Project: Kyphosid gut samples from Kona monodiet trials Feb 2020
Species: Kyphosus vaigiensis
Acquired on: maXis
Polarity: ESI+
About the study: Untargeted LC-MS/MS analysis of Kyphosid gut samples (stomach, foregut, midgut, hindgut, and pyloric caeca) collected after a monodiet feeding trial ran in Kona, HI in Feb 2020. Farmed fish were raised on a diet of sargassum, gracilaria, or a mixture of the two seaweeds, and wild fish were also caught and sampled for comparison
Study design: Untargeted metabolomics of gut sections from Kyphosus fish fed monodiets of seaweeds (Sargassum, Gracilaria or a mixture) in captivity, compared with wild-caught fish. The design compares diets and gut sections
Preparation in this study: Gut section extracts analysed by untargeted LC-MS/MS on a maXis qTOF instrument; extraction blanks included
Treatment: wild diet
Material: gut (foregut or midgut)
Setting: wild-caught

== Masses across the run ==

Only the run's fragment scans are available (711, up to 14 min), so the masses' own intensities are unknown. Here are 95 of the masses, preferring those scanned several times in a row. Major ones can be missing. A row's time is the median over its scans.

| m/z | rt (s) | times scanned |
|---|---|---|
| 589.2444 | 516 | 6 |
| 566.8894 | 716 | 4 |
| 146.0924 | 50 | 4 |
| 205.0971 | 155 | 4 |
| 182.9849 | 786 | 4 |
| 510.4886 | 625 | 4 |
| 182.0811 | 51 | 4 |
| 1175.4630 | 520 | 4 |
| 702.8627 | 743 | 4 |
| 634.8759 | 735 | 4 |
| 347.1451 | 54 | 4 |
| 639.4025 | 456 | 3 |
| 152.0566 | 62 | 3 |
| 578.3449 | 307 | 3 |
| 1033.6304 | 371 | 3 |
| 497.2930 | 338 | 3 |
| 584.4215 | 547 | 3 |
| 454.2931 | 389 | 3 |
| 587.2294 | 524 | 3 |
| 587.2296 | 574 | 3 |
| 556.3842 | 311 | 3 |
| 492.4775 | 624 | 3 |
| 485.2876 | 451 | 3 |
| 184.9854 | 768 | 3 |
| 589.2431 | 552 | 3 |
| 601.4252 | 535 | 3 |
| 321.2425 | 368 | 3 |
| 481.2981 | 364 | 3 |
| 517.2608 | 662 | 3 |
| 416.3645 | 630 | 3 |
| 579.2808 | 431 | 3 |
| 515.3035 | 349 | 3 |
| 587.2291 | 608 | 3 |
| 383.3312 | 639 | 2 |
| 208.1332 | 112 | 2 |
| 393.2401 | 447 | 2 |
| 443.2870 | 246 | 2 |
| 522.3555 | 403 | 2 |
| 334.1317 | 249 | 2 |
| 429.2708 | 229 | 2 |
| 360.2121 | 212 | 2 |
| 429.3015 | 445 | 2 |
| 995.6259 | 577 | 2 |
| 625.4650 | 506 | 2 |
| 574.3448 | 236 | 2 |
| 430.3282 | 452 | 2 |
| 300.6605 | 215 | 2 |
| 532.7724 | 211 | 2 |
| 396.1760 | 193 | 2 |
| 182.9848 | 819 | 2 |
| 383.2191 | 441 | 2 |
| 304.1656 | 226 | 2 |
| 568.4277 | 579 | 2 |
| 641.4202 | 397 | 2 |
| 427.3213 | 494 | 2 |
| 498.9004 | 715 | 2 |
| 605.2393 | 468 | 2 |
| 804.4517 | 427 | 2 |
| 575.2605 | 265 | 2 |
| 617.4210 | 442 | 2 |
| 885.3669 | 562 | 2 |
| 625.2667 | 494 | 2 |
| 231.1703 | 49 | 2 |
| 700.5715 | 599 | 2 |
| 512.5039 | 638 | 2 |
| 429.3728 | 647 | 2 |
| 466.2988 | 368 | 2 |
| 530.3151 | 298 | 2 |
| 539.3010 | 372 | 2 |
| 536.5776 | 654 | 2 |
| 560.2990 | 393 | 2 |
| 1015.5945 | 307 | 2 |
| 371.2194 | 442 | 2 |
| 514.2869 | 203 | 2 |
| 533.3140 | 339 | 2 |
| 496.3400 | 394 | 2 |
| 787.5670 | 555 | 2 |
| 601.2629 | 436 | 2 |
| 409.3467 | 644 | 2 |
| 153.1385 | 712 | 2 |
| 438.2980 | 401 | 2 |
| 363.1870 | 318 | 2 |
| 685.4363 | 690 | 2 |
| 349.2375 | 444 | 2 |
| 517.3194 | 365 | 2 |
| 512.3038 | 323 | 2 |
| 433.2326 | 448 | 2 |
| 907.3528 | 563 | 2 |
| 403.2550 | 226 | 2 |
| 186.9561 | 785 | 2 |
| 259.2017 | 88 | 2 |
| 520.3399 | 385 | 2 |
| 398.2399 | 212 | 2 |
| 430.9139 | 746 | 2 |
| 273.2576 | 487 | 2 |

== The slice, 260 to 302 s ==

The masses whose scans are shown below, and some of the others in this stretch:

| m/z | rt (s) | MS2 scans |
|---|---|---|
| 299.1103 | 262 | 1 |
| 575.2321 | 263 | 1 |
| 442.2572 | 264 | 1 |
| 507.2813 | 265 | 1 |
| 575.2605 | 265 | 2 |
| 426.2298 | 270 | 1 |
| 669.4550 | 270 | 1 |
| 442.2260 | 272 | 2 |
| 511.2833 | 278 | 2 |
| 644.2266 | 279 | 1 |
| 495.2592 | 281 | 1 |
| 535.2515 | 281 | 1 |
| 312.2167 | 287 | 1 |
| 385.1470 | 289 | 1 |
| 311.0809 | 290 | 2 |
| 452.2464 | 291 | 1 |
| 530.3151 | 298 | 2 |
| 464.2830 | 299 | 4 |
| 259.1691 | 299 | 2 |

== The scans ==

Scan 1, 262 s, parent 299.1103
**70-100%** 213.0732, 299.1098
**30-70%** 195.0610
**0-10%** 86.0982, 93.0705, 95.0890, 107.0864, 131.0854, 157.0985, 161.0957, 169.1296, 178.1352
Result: Fragments with one fitting formula: 131.0854 C10H11+, 93.0705 C7H9+.

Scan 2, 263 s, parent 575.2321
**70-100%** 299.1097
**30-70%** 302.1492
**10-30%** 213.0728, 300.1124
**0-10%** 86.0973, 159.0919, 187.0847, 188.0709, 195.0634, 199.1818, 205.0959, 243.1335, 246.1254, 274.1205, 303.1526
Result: Ion formula C24H40NaO14+; adduct and structure open. Estimated probability 0.98.
Peak formulas, by exact mass: 195.0634 C8H12NaO4+; 213.0728 C8H14NaO5+; 299.1097 C12H20NaO7+; 302.1492 C16H23NaO4+•

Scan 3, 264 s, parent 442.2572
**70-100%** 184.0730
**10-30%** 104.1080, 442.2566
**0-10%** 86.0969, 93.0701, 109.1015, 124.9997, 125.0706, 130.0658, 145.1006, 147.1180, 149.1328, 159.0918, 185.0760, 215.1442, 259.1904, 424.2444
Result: Tentatively the lipid LPC 11:0;O (C19H40NO8P, [M+H]+). Estimated probability 0.62.
Peak formulas, by exact mass: 86.0969 C5H12N+; 104.1080 C5H14NO+; 124.9997 C2H6O4P+; 145.1006 C11H13+; 184.0730 C5H15NO4P+; 442.2566 C19H41NO8P+ (precursor)

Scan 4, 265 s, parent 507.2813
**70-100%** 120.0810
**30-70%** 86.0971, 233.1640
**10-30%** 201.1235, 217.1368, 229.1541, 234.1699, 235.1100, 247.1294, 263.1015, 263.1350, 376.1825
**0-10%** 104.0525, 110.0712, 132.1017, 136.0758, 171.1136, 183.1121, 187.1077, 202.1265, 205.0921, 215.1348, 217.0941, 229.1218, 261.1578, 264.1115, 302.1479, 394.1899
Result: Ion C25H39N4O7+, likely [M+H]+ of C25H38N4O7; structure open. Estimated probability 0.98. Likely class: Polypeptides.
Peak formulas, by exact mass: 86.0971 C5H12N+; 110.0712 C5H8N3+; 120.0810 C8H10N+; 132.1017 C6H14NO2+; 136.0758 C8H10NO+; 171.1136 C8H15N2O2+; 183.1121 C9H15N2O2+; 187.1077 C8H15N2O3+; 201.1235 C9H17N2O3+; 217.0941 C7H13N4O4+; 229.1218 C15H17O2+; 229.1541 C11H21N2O3+; 235.1100 C15H13N3+•; 247.1294 C10H19N2O5+; 263.1350 C9H19N4O5+

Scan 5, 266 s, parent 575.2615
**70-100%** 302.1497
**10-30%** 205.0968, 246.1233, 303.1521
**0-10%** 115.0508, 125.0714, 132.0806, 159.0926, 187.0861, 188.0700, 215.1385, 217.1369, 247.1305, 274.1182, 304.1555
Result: Ion formula C30H35N6O6+; adduct and structure open. Estimated probability 0.98. Likely class: Polypeptides.
Peak formulas, by exact mass: 115.0508 C4H7N2O2+; 132.0806 C9H10N+; 159.0926 C10H11N2+; 187.0861 C11H11N2O+; 188.0700 C11H10NO2+; 205.0968 C11H13N2O2+; 215.1385 C10H19N2O3+; 246.1233 C13H16N3O2+; 274.1182 C14H16N3O3+; 302.1497 C16H20N3O3+

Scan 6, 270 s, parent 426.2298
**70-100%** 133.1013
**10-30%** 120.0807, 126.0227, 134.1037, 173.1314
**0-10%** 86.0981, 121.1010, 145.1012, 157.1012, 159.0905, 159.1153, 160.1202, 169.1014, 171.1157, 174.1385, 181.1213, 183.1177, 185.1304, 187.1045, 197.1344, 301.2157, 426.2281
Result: Fragments with one fitting formula: 145.1012 C11H13+, 133.1013 C10H13+, 120.0807 C8H10N+.

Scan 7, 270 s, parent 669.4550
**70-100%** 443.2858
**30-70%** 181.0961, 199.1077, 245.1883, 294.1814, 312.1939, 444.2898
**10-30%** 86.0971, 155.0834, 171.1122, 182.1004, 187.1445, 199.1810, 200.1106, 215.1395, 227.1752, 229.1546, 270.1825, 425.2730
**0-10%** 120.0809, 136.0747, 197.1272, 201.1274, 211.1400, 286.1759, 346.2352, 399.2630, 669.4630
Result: Ion C33H61N6O8+, likely [M+H]+ of C33H60N6O8; structure open. Estimated probability 0.86.
Peak formulas, by exact mass: 86.0971 C5H12N+; 120.0809 C8H10N+; 171.1122 C8H15N2O2+; 181.0961 C7H11N5O+•; 187.1445 C9H19N2O2+; 199.1077 C9H15N2O3+; 199.1810 C11H23N2O+; 201.1274 C14H17O+; 211.1400 C6H19N4O4+; 215.1395 C10H19N2O3+; 227.1752 C12H23N2O2+; 229.1546 C11H21N2O3+; 245.1883 C15H23N3+•; 286.1759 C13H24N3O4+; 294.1814 C15H24N3O3+; 425.2730 C16H37N6O7+; 443.2858 C21H39N4O6+; 669.4630 C33H61N6O8+ (precursor)

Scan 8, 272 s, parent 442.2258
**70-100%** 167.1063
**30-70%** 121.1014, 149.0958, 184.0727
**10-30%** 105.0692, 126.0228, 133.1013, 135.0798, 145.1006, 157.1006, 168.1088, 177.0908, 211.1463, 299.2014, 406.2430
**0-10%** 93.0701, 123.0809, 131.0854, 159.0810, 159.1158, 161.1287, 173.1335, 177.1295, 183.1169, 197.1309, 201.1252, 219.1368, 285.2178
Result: Fragments with one fitting formula: 161.1287 C7H17N2O2+, 149.0958 C10H13O+, 133.1013 C10H13+, 131.0854 C10H11+, 123.0809 C8H11O+, 121.1014 C9H13+, 93.0701 C7H9+.

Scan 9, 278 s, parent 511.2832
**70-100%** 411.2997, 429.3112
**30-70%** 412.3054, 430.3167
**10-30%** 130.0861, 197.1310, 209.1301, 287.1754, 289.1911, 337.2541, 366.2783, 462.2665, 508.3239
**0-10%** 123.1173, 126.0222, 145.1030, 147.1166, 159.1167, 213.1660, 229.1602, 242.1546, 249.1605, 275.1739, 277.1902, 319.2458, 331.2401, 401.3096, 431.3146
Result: Fragments with one fitting formula: 159.1167 C12H15+, 147.1166 C11H15+, 130.0861 C6H12NO2+, 123.1173 C9H15+.

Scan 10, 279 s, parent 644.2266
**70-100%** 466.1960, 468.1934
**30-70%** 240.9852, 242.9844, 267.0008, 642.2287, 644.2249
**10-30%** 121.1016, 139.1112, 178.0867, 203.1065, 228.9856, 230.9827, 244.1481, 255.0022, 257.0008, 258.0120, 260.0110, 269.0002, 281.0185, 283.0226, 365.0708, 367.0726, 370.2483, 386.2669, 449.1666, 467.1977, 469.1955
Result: Fragments with one fitting formula: 121.1016 C9H13+.

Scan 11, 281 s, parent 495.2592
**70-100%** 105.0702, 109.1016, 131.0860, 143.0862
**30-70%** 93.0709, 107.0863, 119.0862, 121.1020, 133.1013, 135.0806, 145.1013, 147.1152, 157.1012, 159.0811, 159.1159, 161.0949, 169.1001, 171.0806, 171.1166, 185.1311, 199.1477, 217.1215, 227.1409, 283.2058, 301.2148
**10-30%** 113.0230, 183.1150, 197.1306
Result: Tentative composition C26H39O9+. Estimated probability 0.65.
Peak formulas, by exact mass: 93.0709 C7H9+; 105.0702 C8H9+; 107.0863 C8H11+; 109.1016 C8H13+; 113.0230 C5H5O3+; 119.0862 C9H11+; 121.1020 C9H13+; 131.0860 C10H11+; 133.1013 C10H13+; 135.0806 C9H11O+; 143.0862 C11H11+; 145.1013 C11H13+; 157.1012 C12H13+; 159.0811 C11H11O+; 171.0806 C12H11O+; 171.1166 C13H15+; 199.1477 C15H19+; 217.1215 C14H17O2+; 283.2058 C20H27O+

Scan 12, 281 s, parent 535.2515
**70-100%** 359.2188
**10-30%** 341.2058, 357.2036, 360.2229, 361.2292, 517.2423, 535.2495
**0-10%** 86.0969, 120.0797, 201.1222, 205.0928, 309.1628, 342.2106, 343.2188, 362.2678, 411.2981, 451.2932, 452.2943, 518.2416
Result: Tentative composition C26H40NaO10+. This spectrum alone may not be enough to confirm it. Estimated probability 0.55.
Peak formulas, by exact mass: 357.2036 C20H30NaO4+; 359.2188 C20H32NaO4+; 517.2423 C26H38NaO9+ (loss of H2O); 535.2495 C26H40NaO10+ (precursor)

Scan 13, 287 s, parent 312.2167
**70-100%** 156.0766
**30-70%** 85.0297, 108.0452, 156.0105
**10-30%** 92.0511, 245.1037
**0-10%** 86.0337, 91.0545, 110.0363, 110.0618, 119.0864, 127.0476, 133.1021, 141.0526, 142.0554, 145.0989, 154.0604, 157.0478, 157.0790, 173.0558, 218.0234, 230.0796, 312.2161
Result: No confident match or formula.

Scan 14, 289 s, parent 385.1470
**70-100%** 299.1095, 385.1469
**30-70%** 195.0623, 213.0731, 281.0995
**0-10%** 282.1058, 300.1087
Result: [M+Na]+ of C16H26O9, probably CC(O)CC(=O)OC(C)CC(=O)OC(C)CC(=O)OC(C)CC(=O)O. Estimated probability 0.78. Likely class: Carboxylic acids and derivatives.
Peak formulas, by exact mass: 195.0623 C8H12NaO4+; 213.0731 C8H14NaO5+; 281.0995 C12H18NaO6+; 299.1095 C12H20NaO7+ (loss of C4H6O2); 385.1469 C16H26NaO9+ (precursor)
Ranked candidates for C16H26O9 [M+Na]+: 0.78 CC(O)CC(=O)OC(C)CC(=O)OC(C)CC(=O)OC(C)CC(=O)O; 0.22 not listed

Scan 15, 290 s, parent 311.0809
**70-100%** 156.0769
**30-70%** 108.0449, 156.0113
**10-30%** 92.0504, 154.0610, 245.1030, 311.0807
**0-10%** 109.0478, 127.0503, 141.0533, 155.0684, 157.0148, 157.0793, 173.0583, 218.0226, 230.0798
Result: [M+H]+ of C12H14N4O4S, probably Sulfadimethoxine, COc1cc(NS(=O)(=O)c2ccc(N)cc2)nc(OC)n1. Estimated probability 0.79. Likely class: Benzene and substituted derivatives.
Peak formulas, by exact mass: 92.0504 C6H6N+ (piece *c1ccc(N)cc1); 108.0449 C6H6NO+; 154.0610 C6H8N3O2+ (piece *Nc1cc(OC)nc(OC)n1); 156.0113 C6H6NO2S+ (piece *S(=O)(=O)c1ccc(N)cc1); 156.0769 C6H10N3O2+ (piece *Nc1cc(OC)nc(OC)n1); 218.0226 C6H8N3O4S+ (piece *S(=O)(=O)Nc1cc(OC)nc(OC)n1); 245.1030 C12H13N4O2+ (loss of H2O2S); 311.0807 C12H15N4O4S+ (precursor)
Ranked candidates for C12H14N4O4S [M+H]+: 0.79 Sulfadimethoxine, COc1cc(NS(=O)(=O)c2ccc(N)cc2)nc(OC)n1; 0.09 sulphamoprine, COc1cc(OC)nc(NS(=O)(=O)c2ccc(N)cc2)n1; 0.05 Sulfadoxine, COc1ncnc(NS(=O)(=O)c2ccc(N)cc2)c1OC; 0.07 not listed

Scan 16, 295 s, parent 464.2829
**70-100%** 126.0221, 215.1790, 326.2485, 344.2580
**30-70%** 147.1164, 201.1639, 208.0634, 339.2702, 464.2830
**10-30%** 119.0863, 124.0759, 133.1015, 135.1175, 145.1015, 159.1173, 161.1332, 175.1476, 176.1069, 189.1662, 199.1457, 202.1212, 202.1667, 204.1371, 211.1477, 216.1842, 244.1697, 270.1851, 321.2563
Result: Ion formula C26H42NO4S+; adduct and structure open. Estimated probability 1.00. Likely class: Steroids and steroid derivatives.
Peak formulas, by exact mass: 119.0863 C9H11+; 124.0759 C7H10NO+; 126.0221 C2H8NO3S+; 133.1015 C10H13+; 135.1175 C10H15+; 145.1015 C11H13+; 147.1164 C11H15+; 159.1173 C12H15+; 161.1332 C12H17+; 175.1476 C13H19+; 176.1069 C11H14NO+; 201.1639 C15H21+; 208.0634 C7H14NO4S+; 211.1477 C16H19+; 215.1790 C16H23+; 244.1697 C16H22NO+; 270.1851 C18H24NO+; 326.2485 C22H32NO+; 344.2580 C22H34NO2+; 464.2830 C26H42NO4S+ (precursor)

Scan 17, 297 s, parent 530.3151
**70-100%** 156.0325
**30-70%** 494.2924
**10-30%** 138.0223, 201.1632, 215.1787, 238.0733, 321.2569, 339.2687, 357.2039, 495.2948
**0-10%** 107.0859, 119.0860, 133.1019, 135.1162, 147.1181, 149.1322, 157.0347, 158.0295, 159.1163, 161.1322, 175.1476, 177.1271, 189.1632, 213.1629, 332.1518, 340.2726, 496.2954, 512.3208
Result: Ion C27H48NO7S+, likely [M+H]+ of C27H47NO7S; structure open. Estimated probability 0.99. Likely class: Steroids and steroid derivatives.
Peak formulas, by exact mass: 107.0859 C8H11+; 119.0860 C9H11+; 133.1019 C10H13+; 135.1162 C10H15+; 138.0223 C3H8NO3S+; 149.1322 C11H17+; 156.0325 C3H10NO4S+; 158.0295 C2H8NO7+; 159.1163 C12H15+; 161.1322 C12H17+; 175.1476 C13H19+; 177.1271 C12H17O+; 189.1632 C14H21+; 201.1632 C15H21+; 215.1787 C16H23+; 321.2569 C24H33+; 339.2687 C24H35O+; 494.2924 C27H44NO5S+ (loss of 2 H2O)
Ranked candidates for C27H47NO7S [M+H]+: 0.13 CC(CCC(=O)NC(CO)CS(=O)(=O)O)C1CCC2C3CCC4CC(O)CCC4(C)C3CC(O)C12C; 0.10 CC(CCC(=O)NC(CO)CS(=O)(=O)O)C1CCC2C3C(O)CC4CC(O)CCC4(C)C3CCC12C (in silico); 0.04 CC(CCC(=O)NCC(O)CS(=O)(=O)O)C1CCC2C3C(O)CC4CC(O)CCC4(C)C3CCC12C (in silico); 0.73 not listed

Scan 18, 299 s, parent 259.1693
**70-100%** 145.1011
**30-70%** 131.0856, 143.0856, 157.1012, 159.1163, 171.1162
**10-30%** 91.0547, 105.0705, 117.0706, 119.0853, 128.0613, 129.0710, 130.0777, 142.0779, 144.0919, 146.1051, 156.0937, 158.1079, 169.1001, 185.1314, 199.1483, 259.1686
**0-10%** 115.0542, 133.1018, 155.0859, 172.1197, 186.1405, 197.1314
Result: Ion formula C17H23O2+; adduct and structure open. Estimated probability 1.00.
Peak formulas, by exact mass: 91.0547 C7H7+; 105.0705 C8H9+; 115.0542 C9H7+; 117.0706 C9H9+; 119.0853 C9H11+; 128.0613 C10H8+•; 129.0710 C10H9+; 130.0777 C10H10+•; 131.0856 C10H11+; 133.1018 C10H13+; 142.0779 C11H10+•; 143.0856 C11H11+; 145.1011 C11H13+; 155.0859 C12H11+; 156.0937 C12H12+•; 157.1012 C12H13+; 159.1163 C12H15+; 171.1162 C13H15+ (loss of C4H8O2); 199.1483 C15H19+ (loss of C2H4O2); 259.1686 C17H23O2+ (precursor)

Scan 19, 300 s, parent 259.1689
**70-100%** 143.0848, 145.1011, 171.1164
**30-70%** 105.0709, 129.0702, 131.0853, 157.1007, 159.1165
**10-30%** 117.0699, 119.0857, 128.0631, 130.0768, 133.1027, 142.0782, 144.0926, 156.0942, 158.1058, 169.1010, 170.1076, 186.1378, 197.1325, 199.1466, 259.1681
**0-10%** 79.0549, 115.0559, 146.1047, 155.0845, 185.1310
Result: Ion formula C17H23O2+; adduct and structure open. Estimated probability 1.00.
Peak formulas, by exact mass: 79.0549 C6H7+; 105.0709 C8H9+; 117.0699 C9H9+; 119.0857 C9H11+; 128.0631 C10H8+•; 129.0702 C10H9+; 131.0853 C10H11+; 142.0782 C11H10+•; 143.0848 C11H11+; 144.0926 C11H12+•; 145.1011 C11H13+; 156.0942 C12H12+•; 157.1007 C12H13+; 159.1165 C12H15+; 169.1010 C13H13+ (loss of C4H10O2); 171.1164 C13H15+ (loss of C4H8O2); 197.1325 C15H17+ (loss of C2H6O2); 259.1681 C17H23O2+ (precursor)

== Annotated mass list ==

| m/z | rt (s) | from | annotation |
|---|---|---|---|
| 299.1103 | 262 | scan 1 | unassigned |
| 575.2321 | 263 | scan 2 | C24H40NaO14+ |
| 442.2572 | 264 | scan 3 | tentatively LPC 11:0;O, C19H40NO8P [M+H]+ |
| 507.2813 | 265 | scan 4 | probably C25H38N4O7 [M+H]+ |
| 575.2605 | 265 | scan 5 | C30H35N6O6+ |
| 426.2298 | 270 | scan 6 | unassigned |
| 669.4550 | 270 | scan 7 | probably C33H60N6O8 [M+H]+ |
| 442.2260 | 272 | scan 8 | unassigned |
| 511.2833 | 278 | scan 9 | unassigned |
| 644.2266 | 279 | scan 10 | unassigned |
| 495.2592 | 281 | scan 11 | tentatively C26H39O9+ |
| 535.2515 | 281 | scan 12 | tentatively C26H40NaO10+ |
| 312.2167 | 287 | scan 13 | unassigned |
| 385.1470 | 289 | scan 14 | likely CC(O)CC(=O)OC(C)CC(=O)OC(C)CC(=O)OC(C)CC(=O)O, C16H26O9 [M+Na]+ |
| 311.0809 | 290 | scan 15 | likely Sulfadimethoxine, C12H14N4O4S [M+H]+, often an added standard |
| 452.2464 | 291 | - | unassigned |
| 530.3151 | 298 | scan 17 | probably C27H47NO7S [M+H]+ |
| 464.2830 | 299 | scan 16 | C26H42NO4S+ |
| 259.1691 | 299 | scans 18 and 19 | C17H23O2+ |